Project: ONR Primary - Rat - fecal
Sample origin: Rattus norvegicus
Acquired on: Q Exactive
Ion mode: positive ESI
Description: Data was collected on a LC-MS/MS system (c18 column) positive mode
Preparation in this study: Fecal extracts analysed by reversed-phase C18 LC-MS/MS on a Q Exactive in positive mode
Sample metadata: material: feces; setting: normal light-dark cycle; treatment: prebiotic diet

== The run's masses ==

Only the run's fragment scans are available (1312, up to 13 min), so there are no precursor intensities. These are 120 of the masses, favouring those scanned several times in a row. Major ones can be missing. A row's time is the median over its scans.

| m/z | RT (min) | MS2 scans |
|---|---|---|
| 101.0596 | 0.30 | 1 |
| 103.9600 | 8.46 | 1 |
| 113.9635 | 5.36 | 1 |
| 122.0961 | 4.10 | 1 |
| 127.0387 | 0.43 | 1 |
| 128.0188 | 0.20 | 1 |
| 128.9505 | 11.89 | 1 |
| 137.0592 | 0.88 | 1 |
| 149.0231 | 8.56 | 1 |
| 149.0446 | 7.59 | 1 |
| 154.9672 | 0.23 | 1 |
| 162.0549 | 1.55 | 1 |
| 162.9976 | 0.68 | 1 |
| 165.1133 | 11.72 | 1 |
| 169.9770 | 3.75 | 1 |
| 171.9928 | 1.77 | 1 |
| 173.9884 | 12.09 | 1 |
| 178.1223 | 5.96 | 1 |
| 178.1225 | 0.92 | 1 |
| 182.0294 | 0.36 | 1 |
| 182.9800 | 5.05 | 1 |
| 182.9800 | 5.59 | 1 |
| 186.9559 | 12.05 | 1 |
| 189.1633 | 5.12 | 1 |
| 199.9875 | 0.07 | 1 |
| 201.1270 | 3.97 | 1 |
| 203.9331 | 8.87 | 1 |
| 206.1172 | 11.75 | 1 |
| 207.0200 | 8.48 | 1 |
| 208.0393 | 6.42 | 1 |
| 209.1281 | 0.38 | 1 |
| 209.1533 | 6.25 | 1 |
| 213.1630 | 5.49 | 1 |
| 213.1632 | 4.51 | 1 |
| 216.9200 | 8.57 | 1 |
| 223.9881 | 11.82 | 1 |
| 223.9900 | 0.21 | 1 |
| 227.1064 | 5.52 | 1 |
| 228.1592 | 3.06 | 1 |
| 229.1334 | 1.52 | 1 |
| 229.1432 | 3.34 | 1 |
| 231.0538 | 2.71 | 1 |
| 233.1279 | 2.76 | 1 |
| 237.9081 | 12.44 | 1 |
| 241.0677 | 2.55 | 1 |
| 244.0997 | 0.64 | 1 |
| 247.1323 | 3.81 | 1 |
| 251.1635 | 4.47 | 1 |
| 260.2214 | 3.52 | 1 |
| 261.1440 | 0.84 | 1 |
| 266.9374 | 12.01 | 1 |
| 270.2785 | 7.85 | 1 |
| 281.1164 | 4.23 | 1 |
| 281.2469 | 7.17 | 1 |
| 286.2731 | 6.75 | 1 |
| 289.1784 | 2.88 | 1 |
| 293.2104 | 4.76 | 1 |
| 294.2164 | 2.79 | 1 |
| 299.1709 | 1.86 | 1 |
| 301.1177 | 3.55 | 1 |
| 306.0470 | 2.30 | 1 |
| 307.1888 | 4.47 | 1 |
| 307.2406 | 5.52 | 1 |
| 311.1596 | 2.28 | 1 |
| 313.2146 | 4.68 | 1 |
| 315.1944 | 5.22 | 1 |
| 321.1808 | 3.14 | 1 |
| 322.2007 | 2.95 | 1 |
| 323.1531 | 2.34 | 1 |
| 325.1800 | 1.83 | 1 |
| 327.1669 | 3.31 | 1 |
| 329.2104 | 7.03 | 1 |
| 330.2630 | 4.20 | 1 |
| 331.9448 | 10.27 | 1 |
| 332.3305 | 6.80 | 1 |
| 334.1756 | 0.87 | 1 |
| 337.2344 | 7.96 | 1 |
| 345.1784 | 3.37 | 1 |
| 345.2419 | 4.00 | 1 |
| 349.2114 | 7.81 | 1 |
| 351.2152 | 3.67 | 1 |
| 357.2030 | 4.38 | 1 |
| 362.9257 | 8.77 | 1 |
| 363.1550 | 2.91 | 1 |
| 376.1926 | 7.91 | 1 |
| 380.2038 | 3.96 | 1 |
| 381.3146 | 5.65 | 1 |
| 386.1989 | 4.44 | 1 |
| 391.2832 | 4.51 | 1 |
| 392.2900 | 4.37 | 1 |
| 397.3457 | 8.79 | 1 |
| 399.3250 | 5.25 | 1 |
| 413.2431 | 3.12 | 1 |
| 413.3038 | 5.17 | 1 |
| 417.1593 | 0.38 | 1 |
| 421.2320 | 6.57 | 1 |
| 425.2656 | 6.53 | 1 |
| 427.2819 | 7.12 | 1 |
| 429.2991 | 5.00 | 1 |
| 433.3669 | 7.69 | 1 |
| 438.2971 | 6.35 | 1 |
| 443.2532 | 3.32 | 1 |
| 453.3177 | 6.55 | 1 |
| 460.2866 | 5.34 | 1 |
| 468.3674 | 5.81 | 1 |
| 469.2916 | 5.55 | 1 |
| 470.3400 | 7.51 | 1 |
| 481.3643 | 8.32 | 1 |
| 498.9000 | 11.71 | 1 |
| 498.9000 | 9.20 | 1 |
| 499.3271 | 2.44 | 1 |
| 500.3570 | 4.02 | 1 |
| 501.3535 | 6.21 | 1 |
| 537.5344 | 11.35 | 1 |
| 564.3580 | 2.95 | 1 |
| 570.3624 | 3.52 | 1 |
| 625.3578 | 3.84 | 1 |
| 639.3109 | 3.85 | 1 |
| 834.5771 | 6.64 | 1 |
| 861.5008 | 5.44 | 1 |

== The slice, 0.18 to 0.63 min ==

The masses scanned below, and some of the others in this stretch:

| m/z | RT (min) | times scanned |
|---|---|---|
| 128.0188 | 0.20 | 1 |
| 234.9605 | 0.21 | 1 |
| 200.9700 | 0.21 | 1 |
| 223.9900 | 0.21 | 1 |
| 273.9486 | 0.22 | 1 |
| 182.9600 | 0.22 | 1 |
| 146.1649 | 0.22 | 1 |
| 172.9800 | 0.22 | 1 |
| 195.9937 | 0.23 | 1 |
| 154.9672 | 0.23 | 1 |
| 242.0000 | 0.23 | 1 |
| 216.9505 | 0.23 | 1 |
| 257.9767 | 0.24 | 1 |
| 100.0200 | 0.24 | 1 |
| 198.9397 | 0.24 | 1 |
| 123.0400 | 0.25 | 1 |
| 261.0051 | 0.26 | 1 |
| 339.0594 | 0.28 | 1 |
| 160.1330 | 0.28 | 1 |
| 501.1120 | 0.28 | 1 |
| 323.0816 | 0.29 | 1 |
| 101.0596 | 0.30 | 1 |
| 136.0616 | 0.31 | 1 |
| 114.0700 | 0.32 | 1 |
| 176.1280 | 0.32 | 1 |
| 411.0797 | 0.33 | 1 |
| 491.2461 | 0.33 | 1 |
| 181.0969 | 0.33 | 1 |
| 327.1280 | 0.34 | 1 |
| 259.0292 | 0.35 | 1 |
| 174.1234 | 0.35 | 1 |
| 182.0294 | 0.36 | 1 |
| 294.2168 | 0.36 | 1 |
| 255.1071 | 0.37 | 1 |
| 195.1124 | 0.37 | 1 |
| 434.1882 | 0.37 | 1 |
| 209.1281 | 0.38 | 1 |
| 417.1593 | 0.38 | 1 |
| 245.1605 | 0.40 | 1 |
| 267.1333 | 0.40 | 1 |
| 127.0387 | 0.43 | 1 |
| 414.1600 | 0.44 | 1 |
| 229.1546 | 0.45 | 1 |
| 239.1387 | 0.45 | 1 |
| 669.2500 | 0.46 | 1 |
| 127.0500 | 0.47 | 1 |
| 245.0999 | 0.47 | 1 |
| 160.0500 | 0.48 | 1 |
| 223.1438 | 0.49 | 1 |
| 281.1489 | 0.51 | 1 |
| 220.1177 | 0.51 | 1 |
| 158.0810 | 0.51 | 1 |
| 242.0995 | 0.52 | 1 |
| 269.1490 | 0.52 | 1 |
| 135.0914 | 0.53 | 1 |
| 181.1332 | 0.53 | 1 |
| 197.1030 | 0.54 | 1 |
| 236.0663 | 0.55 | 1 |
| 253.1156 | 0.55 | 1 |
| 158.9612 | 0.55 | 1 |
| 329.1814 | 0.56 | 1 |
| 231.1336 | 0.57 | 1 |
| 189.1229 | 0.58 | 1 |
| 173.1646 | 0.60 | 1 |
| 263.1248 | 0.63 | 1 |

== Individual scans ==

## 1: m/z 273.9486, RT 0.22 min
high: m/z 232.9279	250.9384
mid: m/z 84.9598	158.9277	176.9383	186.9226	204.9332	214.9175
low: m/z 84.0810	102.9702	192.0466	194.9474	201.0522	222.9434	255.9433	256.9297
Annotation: Reads as inorganic or metal-containing ion. Confidence 0.80.

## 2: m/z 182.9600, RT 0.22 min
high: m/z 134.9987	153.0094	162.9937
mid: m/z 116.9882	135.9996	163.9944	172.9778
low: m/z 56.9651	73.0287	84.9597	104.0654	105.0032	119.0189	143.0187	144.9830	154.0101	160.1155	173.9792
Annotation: Likely calcium adduct ion: CaC6H2NO2Na+. Confidence 0.59.

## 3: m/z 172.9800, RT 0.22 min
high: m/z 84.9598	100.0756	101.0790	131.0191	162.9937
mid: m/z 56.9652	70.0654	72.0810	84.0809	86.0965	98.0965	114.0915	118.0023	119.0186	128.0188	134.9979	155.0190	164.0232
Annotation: Reads as inorganic or metal-containing ion. A better scan would help confirm this. Confidence 0.78.

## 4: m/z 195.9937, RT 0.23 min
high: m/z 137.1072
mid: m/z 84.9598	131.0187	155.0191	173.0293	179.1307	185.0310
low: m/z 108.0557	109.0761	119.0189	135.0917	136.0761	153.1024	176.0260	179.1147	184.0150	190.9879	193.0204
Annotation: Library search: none. No formula scored well.

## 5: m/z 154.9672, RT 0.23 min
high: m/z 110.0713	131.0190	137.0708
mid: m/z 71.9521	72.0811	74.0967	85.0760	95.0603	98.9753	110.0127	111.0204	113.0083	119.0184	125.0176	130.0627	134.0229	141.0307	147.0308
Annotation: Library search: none. No formula scored well.

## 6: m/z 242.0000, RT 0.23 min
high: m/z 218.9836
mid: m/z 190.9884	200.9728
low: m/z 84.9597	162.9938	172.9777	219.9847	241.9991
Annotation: Reads as inorganic or metal-containing ion. Confidence 0.80.

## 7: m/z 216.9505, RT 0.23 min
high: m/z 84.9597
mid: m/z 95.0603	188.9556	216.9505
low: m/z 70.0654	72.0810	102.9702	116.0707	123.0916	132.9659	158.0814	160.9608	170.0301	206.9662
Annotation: Reads as inorganic or metal-containing ion. A better scan would help confirm this. Confidence 0.78.

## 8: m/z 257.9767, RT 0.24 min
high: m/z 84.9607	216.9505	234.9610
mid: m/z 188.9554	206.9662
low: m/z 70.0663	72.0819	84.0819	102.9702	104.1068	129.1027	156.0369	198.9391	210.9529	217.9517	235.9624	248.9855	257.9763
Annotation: Reads as inorganic or metal-containing ion. Confidence 0.80.

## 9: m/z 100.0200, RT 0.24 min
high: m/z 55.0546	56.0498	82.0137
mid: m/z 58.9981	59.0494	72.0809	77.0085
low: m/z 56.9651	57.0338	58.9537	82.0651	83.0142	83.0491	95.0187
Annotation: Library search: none. No formula scored well.

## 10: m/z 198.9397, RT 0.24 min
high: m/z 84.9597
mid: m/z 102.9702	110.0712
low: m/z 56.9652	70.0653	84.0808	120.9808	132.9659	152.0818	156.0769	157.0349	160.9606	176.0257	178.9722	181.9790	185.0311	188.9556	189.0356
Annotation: Reads as inorganic or metal-containing ion. Confidence 0.80.

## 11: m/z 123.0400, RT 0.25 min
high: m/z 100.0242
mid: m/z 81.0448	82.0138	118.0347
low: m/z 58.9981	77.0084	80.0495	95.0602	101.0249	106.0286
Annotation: Likely magnesium adduct ion: MgC4H7N2O+. Confidence 0.89.

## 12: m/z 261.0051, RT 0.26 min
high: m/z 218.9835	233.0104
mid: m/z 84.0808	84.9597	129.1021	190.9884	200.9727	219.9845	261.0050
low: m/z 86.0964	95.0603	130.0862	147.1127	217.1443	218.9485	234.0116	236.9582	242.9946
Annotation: Reads as inorganic or metal-containing ion. Confidence 0.80.

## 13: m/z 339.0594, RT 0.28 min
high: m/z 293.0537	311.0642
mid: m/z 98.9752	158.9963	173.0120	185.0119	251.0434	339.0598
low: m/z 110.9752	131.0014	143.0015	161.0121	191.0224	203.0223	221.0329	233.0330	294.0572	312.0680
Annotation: Reads as metal adduct ion. Confidence 0.72.

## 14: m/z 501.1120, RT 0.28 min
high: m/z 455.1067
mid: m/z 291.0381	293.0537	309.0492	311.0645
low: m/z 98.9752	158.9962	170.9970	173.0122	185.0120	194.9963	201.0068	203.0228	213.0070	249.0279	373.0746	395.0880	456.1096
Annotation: Reads as metal adduct ion. Confidence 0.56.

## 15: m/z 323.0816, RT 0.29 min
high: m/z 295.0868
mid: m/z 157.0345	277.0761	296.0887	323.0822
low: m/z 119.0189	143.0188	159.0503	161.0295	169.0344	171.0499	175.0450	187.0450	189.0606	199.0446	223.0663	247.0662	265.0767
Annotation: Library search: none. No formula scored well. Mass differences fit CO to 295.0868, CH2O2 to 277.0761.

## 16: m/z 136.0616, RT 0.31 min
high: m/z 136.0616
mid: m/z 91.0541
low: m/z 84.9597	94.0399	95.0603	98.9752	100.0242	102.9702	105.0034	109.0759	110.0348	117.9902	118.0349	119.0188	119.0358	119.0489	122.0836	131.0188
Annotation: Composition C5H6N5+; not identified further.

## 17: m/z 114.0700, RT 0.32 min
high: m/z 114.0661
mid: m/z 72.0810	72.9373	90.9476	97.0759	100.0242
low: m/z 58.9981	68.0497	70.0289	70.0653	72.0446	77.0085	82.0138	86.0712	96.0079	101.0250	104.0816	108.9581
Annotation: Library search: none. No formula scored well.

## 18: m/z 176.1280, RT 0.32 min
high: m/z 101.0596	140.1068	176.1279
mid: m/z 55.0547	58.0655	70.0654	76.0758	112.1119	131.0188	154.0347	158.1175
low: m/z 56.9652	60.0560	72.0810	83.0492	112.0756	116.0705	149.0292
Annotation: [M+H]+ of C8H17NO3; best candidate, uncertain: 5-(2-hydroxypropylamino)pentanoic acid, CC(O)CNCCCCC(=O)O. Confidence 0.61.
Assigned peaks:
- 55.0547: C4H7+
- 58.0655: C3H8N+
- 70.0654: C4H8N+
- 72.0810: C4H10N+
- 76.0758: C3H10NO+
- 83.0492: C5H7O+
- 101.0596: C5H9O2+ (loss of C3H9NO)
- 112.0756: C6H10NO+
- 112.1119: C7H14N+ (loss of CH2O2 + H2O)
- 116.0705: C5H10NO2+ (loss of C3H8O)
- 140.1068: C8H14NO+ (loss of 2 H2O)
- 158.1175: C8H16NO2+ (loss of H2O)
- 176.1279: C8H18NO3+ precursor
Chance of each structure for C8H17NO3 [M+H]+:
- 5-(2-hydroxypropylamino)pentanoic acid, CC(O)CNCCCCC(=O)O 61%
- 5-(3-hydroxypropylamino)pentanoic acid, O=C(O)CCCCNCCCO 9%
- none of these 30%

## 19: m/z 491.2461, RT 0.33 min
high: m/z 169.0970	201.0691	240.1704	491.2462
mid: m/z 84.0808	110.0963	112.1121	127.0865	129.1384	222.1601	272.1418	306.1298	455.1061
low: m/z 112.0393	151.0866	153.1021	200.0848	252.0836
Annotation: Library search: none. No formula scored well. Fragments with one fitting formula: 169.0970 C8H13N2O2+, 153.1021 C8H13N2O+, 151.0866 C8H11N2O+, 129.1384 C7H17N2+, 127.0865 C6H11N2O+, 112.1121 C7H14N+, 112.0393 C5H6NO2+, 110.0963 C7H12N+, 84.0808 C5H10N+.

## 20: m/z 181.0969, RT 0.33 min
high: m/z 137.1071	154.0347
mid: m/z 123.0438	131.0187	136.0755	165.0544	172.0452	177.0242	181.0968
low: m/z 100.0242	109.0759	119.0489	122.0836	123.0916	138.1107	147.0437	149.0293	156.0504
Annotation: Composition C9H13N2O2+; not identified further. Confidence 0.99.
Assigned peaks:
- 109.0759: C6H9N2+ (loss of C3H4O2)
- 119.0489: C8H7O+ (loss of CH6N2O)
- 123.0438: C7H7O2+ (loss of C2H6N2)
- 123.0916: C7H11N2+ (loss of C2H2O2)
- 136.0755: C8H10NO+ (loss of CH3NO)
- 137.1071: C8H13N2+ (loss of CO2)
- 181.0968: C9H13N2O2+ precursor

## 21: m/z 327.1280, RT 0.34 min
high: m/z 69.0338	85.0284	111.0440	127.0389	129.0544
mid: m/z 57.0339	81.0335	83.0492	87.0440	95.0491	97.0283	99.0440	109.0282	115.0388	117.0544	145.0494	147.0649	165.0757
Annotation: Composition C12H23O10+; not identified further. Confidence 1.00. Likely class: Fatty Acyls.
Assigned peaks:
- 57.0339: C3H5O+
- 69.0338: C4H5O+
- 81.0335: C5H5O+
- 83.0492: C5H7O+
- 85.0284: C4H5O2+
- 87.0440: C4H7O2+
- 95.0491: C6H7O+
- 97.0283: C5H5O2+
- 99.0440: C5H7O2+
- 109.0282: C6H5O2+
- 111.0440: C6H7O2+
- 115.0388: C5H7O3+
- 117.0544: C5H9O3+
- 127.0389: C6H7O3+
- 129.0544: C6H9O3+
- 145.0494: C6H9O4+
- 147.0649: C6H11O4+
- 165.0757: C6H13O5+
Chance of each structure for C12H24O11 [M+H-H2O]+:
- maltitol, OCC(O)C(O)C(OC1OC(CO)C(O)C(O)C1O)C(O)CO 28%
- alpha-Galf-(1->2)-Gal-OH, OCC(O)C(O)C(O)C(CO)OC1OC(C(O)CO)C(O)C1O 3%
- none of these 69%

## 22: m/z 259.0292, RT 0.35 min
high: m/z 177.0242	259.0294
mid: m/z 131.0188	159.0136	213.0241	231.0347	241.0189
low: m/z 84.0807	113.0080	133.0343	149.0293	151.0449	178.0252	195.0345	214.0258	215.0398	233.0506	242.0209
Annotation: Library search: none. Candidate ion formulas, none certain: C10H12ClN2O2S+ 0.60; C9H12N2O3PS+ 0.11. Top candidate: [M+H]+ of C10H11ClN2O2S. If C10H12ClN2O2S+: assigned product ions: 241.0189 C10H10ClN2OS+, 231.0347 C9H12ClN2OS+, 215.0398 C9H12ClN2S+, 213.0241 C9H10ClN2S+, 177.0242 C6H10ClN2S+, 84.0807 C5H10N+. Mass differences fit H2O to 241.0189, CO to 231.0347, CO2 to 215.0398, CH2O2 to 213.0241.

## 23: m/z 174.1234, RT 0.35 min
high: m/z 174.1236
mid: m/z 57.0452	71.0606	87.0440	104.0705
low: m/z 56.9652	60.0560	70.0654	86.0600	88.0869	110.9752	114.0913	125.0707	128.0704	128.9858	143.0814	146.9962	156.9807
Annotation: Ion C7H16N3O2+, likely [M+H]+ of C7H15N3O2; structure open. Confidence 0.90.
Assigned peaks:
- 57.0452: C2H5N2+
- 70.0654: C4H8N+
- 71.0606: C3H7N2+
- 86.0600: C4H8NO+ (loss of C3H8N2O)
- 87.0440: C4H7O2+ (loss of C3H9N3)
- 88.0869: C3H10N3+ (loss of C4H6O2)
- 104.0705: C4H10NO2+ (loss of C3H6N2)
- 114.0913: C6H12NO+ (loss of CH4N2O)
- 125.0707: C6H9N2O+
- 128.0704: C6H10NO2+ (loss of CH6N2)
- 143.0814: C6H11N2O2+ (loss of CH5N)
- 174.1236: C7H16N3O2+ precursor
Chance of each structure for C7H15N3O2 [M+H]+:
- CN=C(NC)NCCCC(=O)O (in silico) 21%
- none of these 79%

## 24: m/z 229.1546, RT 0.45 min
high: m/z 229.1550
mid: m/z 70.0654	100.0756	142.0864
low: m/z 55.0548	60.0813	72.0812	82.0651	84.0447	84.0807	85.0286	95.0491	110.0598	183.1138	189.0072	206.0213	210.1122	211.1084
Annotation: Composition C11H21N2O3+; not identified further. Confidence 1.00.
Assigned peaks:
- 55.0548: C4H7+
- 60.0813: C3H10N+
- 70.0654: C4H8N+
- 72.0812: C4H10N+
- 82.0651: C5H8N+
- 84.0447: C4H6NO+
- 84.0807: C5H10N+
- 85.0286: C4H5O2+
- 95.0491: C6H7O+
- 100.0756: C5H10NO+
- 110.0598: C6H8NO+
- 142.0864: C7H12NO2+ (loss of C4H9NO)
- 229.1550: C11H21N2O3+ precursor

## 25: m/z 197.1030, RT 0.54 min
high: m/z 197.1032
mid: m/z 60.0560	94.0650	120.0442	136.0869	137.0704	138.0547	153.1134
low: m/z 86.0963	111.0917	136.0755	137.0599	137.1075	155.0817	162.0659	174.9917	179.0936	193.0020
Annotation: Best ion formula, uncertain: C8H13N4O2+. Confidence 0.75.
Assigned peaks:
- 86.0963: C5H12N+
- 94.0650: C6H8N+
- 111.0917: C6H11N2+ (loss of C2H2N2O2)
- 120.0442: C7H6NO+ (loss of CH7N3O)
- 136.0869: C7H10N3+ (loss of CH3NO2)
- 137.0704: C7H9N2O+ (loss of CH4N2O)
- 138.0547: C7H8NO2+ (loss of CH5N3)
- 153.1134: C7H13N4+ (loss of CO2)
- 155.0817: C7H11N2O2+ (loss of CH2N2)
- 162.0659: C8H8N3O+ (loss of H2O + NH3)
- 179.0936: C8H11N4O+ (loss of H2O)
- 197.1032: C8H13N4O2+ precursor

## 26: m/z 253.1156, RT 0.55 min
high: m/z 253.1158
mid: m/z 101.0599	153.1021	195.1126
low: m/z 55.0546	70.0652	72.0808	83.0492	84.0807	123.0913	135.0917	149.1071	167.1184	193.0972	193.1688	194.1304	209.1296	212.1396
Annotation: Ion C10H18N2NaO4+, likely [M+Na]+ of C10H18N2O4; structure open. Another ion of the same compound would help confirm this. Confidence 0.90.
Assigned peaks:
- 55.0546: C4H7+
- 70.0652: C4H8N+
- 72.0808: C4H10N+
- 83.0492: C5H7O+
- 84.0807: C5H10N+
- 101.0599: C5H9O2+
- 123.0913: C7H11N2+
- 135.0917: C8H11N2+
- 149.1071: C9H13N2+
- 153.1021: C8H13N2O+
- 167.1184: C9H15N2O+ (loss of CH3NaO3)
- 193.0972: C10H13N2O2+
- 195.1126: C10H15N2O2+
- 253.1158: C10H18N2NaO4+ precursor

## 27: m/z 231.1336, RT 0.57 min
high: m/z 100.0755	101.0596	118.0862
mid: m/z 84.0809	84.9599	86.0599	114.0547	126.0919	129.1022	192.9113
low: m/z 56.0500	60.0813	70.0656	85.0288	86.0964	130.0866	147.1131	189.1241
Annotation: Comes out with scan 26, and the two masses fit one molecule, C10H18N2O4, as [M+Na]+ there and [M+H]+ here. The ion is then C10H19N2O4+.
Assigned peaks:
- 84.0809: C5H10N+
- 85.0288: C4H5O2+
- 86.0599: C4H8NO+
- 100.0755: C5H10NO+
- 101.0596: C5H9O2+
- 114.0547: C5H8NO2+
- 118.0862: C5H12NO2+
- 126.0919: C7H12NO+
- 129.1022: C6H13N2O+
- 130.0866: C6H12NO2+
- 189.1241: C8H17N2O3+ (loss of C2H2O)
Chance of each structure for C10H18N2O4 [M+H]+:
- 5-(2-acetamidopropanoylamino)pentanoic acid, CC(=O)NC(C)C(=O)NCCCCC(=O)O 15%
- none of these 85%

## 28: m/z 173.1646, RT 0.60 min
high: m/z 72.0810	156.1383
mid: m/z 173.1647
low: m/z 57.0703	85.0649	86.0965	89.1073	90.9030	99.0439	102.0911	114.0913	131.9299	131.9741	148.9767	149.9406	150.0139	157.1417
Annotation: Ion C9H21N2O+, likely [M+H]+ of C9H20N2O; structure open. Confidence 0.99.
Assigned peaks:
- 57.0703: C4H9+
- 72.0810: C4H10N+
- 85.0649: C5H9O+ (loss of C4H12N2)
- 114.0913: C6H12NO+ (loss of C3H9N)
- 156.1383: C9H18NO+ (loss of NH3)
- 173.1647: C9H21N2O+ precursor

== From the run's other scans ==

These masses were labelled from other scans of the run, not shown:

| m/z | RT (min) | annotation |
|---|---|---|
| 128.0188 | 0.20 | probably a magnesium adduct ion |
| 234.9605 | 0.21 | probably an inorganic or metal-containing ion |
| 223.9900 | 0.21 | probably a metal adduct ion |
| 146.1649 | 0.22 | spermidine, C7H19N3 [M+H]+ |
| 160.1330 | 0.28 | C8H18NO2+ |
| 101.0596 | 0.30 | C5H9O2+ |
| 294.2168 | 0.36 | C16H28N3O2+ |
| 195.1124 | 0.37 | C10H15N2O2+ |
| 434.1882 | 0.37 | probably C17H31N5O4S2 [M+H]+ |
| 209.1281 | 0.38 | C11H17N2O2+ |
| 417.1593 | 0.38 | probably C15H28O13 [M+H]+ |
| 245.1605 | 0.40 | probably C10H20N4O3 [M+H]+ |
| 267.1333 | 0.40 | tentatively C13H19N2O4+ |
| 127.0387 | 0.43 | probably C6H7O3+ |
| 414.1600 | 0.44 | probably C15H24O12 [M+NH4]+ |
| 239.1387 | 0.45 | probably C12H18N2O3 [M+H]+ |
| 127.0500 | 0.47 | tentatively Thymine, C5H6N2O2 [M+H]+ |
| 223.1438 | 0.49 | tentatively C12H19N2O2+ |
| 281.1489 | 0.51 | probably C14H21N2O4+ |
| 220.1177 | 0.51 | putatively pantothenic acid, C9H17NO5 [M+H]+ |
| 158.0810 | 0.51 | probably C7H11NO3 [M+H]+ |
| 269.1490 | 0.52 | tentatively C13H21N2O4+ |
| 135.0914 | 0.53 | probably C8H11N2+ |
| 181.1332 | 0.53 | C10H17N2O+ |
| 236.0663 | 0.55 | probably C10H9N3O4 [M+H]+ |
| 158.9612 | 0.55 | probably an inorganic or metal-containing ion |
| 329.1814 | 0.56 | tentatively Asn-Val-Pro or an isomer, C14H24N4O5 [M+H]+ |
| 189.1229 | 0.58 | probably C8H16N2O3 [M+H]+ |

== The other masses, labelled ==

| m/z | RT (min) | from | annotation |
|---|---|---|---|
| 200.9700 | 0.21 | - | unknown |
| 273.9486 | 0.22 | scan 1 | probably an inorganic or metal-containing ion |
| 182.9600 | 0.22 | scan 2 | probably a calcium adduct ion |
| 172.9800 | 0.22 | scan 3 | probably an inorganic or metal-containing ion |
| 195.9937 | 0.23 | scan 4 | unknown |
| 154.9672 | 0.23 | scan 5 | unknown |
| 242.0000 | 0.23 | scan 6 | probably an inorganic or metal-containing ion |
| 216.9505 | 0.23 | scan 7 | probably an inorganic or metal-containing ion |
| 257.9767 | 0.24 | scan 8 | probably an inorganic or metal-containing ion |
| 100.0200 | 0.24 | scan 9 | unknown |
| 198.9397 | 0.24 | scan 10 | probably an inorganic or metal-containing ion |
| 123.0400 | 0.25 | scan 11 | probably a magnesium adduct ion |
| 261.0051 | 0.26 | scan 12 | probably an inorganic or metal-containing ion |
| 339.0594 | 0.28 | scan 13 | probably a metal adduct ion |
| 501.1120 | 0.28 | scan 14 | probably a metal adduct ion |
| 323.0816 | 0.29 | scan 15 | unknown |
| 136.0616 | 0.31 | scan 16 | probably C5H6N5+ |
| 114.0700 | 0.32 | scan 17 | unknown |
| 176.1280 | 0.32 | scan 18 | tentatively 5-(2-hydroxypropylamino)pentanoic acid, C8H17NO3 [M+H]+ |
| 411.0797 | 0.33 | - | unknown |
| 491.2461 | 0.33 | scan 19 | unknown |
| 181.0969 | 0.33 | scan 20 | C9H13N2O2+ |
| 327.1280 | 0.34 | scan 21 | C12H23O10+ |
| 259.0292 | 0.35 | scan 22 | unknown |
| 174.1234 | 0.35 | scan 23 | probably C7H15N3O2 [M+H]+ |
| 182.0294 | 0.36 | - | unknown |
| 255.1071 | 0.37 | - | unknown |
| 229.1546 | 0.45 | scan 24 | C11H21N2O3+ |
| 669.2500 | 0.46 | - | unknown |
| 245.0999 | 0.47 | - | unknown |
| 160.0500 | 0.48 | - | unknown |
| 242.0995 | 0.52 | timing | probably [M+Na]+ of the molecule that gives 220.1177 (putatively pantothenic acid) |
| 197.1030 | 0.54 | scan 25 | tentatively C8H13N4O2+ |
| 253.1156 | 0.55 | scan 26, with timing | probably [M+Na]+ of the molecule that gives 231.1336 (C10H18N2O4) |
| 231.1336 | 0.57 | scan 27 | probably C10H18N2O4 [M+H]+ |
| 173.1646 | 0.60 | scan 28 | probably C9H20N2O [M+H]+ |
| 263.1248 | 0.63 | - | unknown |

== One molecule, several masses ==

- At 0.51 min, 2 masses probably come from one molecule, putatively pantothenic acid (C9H17NO5): 220.1177 [M+H]+ and 242.0995 [M+Na]+.
- At 0.57 min, 2 masses probably come from one molecule, C10H18N2O4: 231.1336 [M+H]+ and 253.1156 [M+Na]+.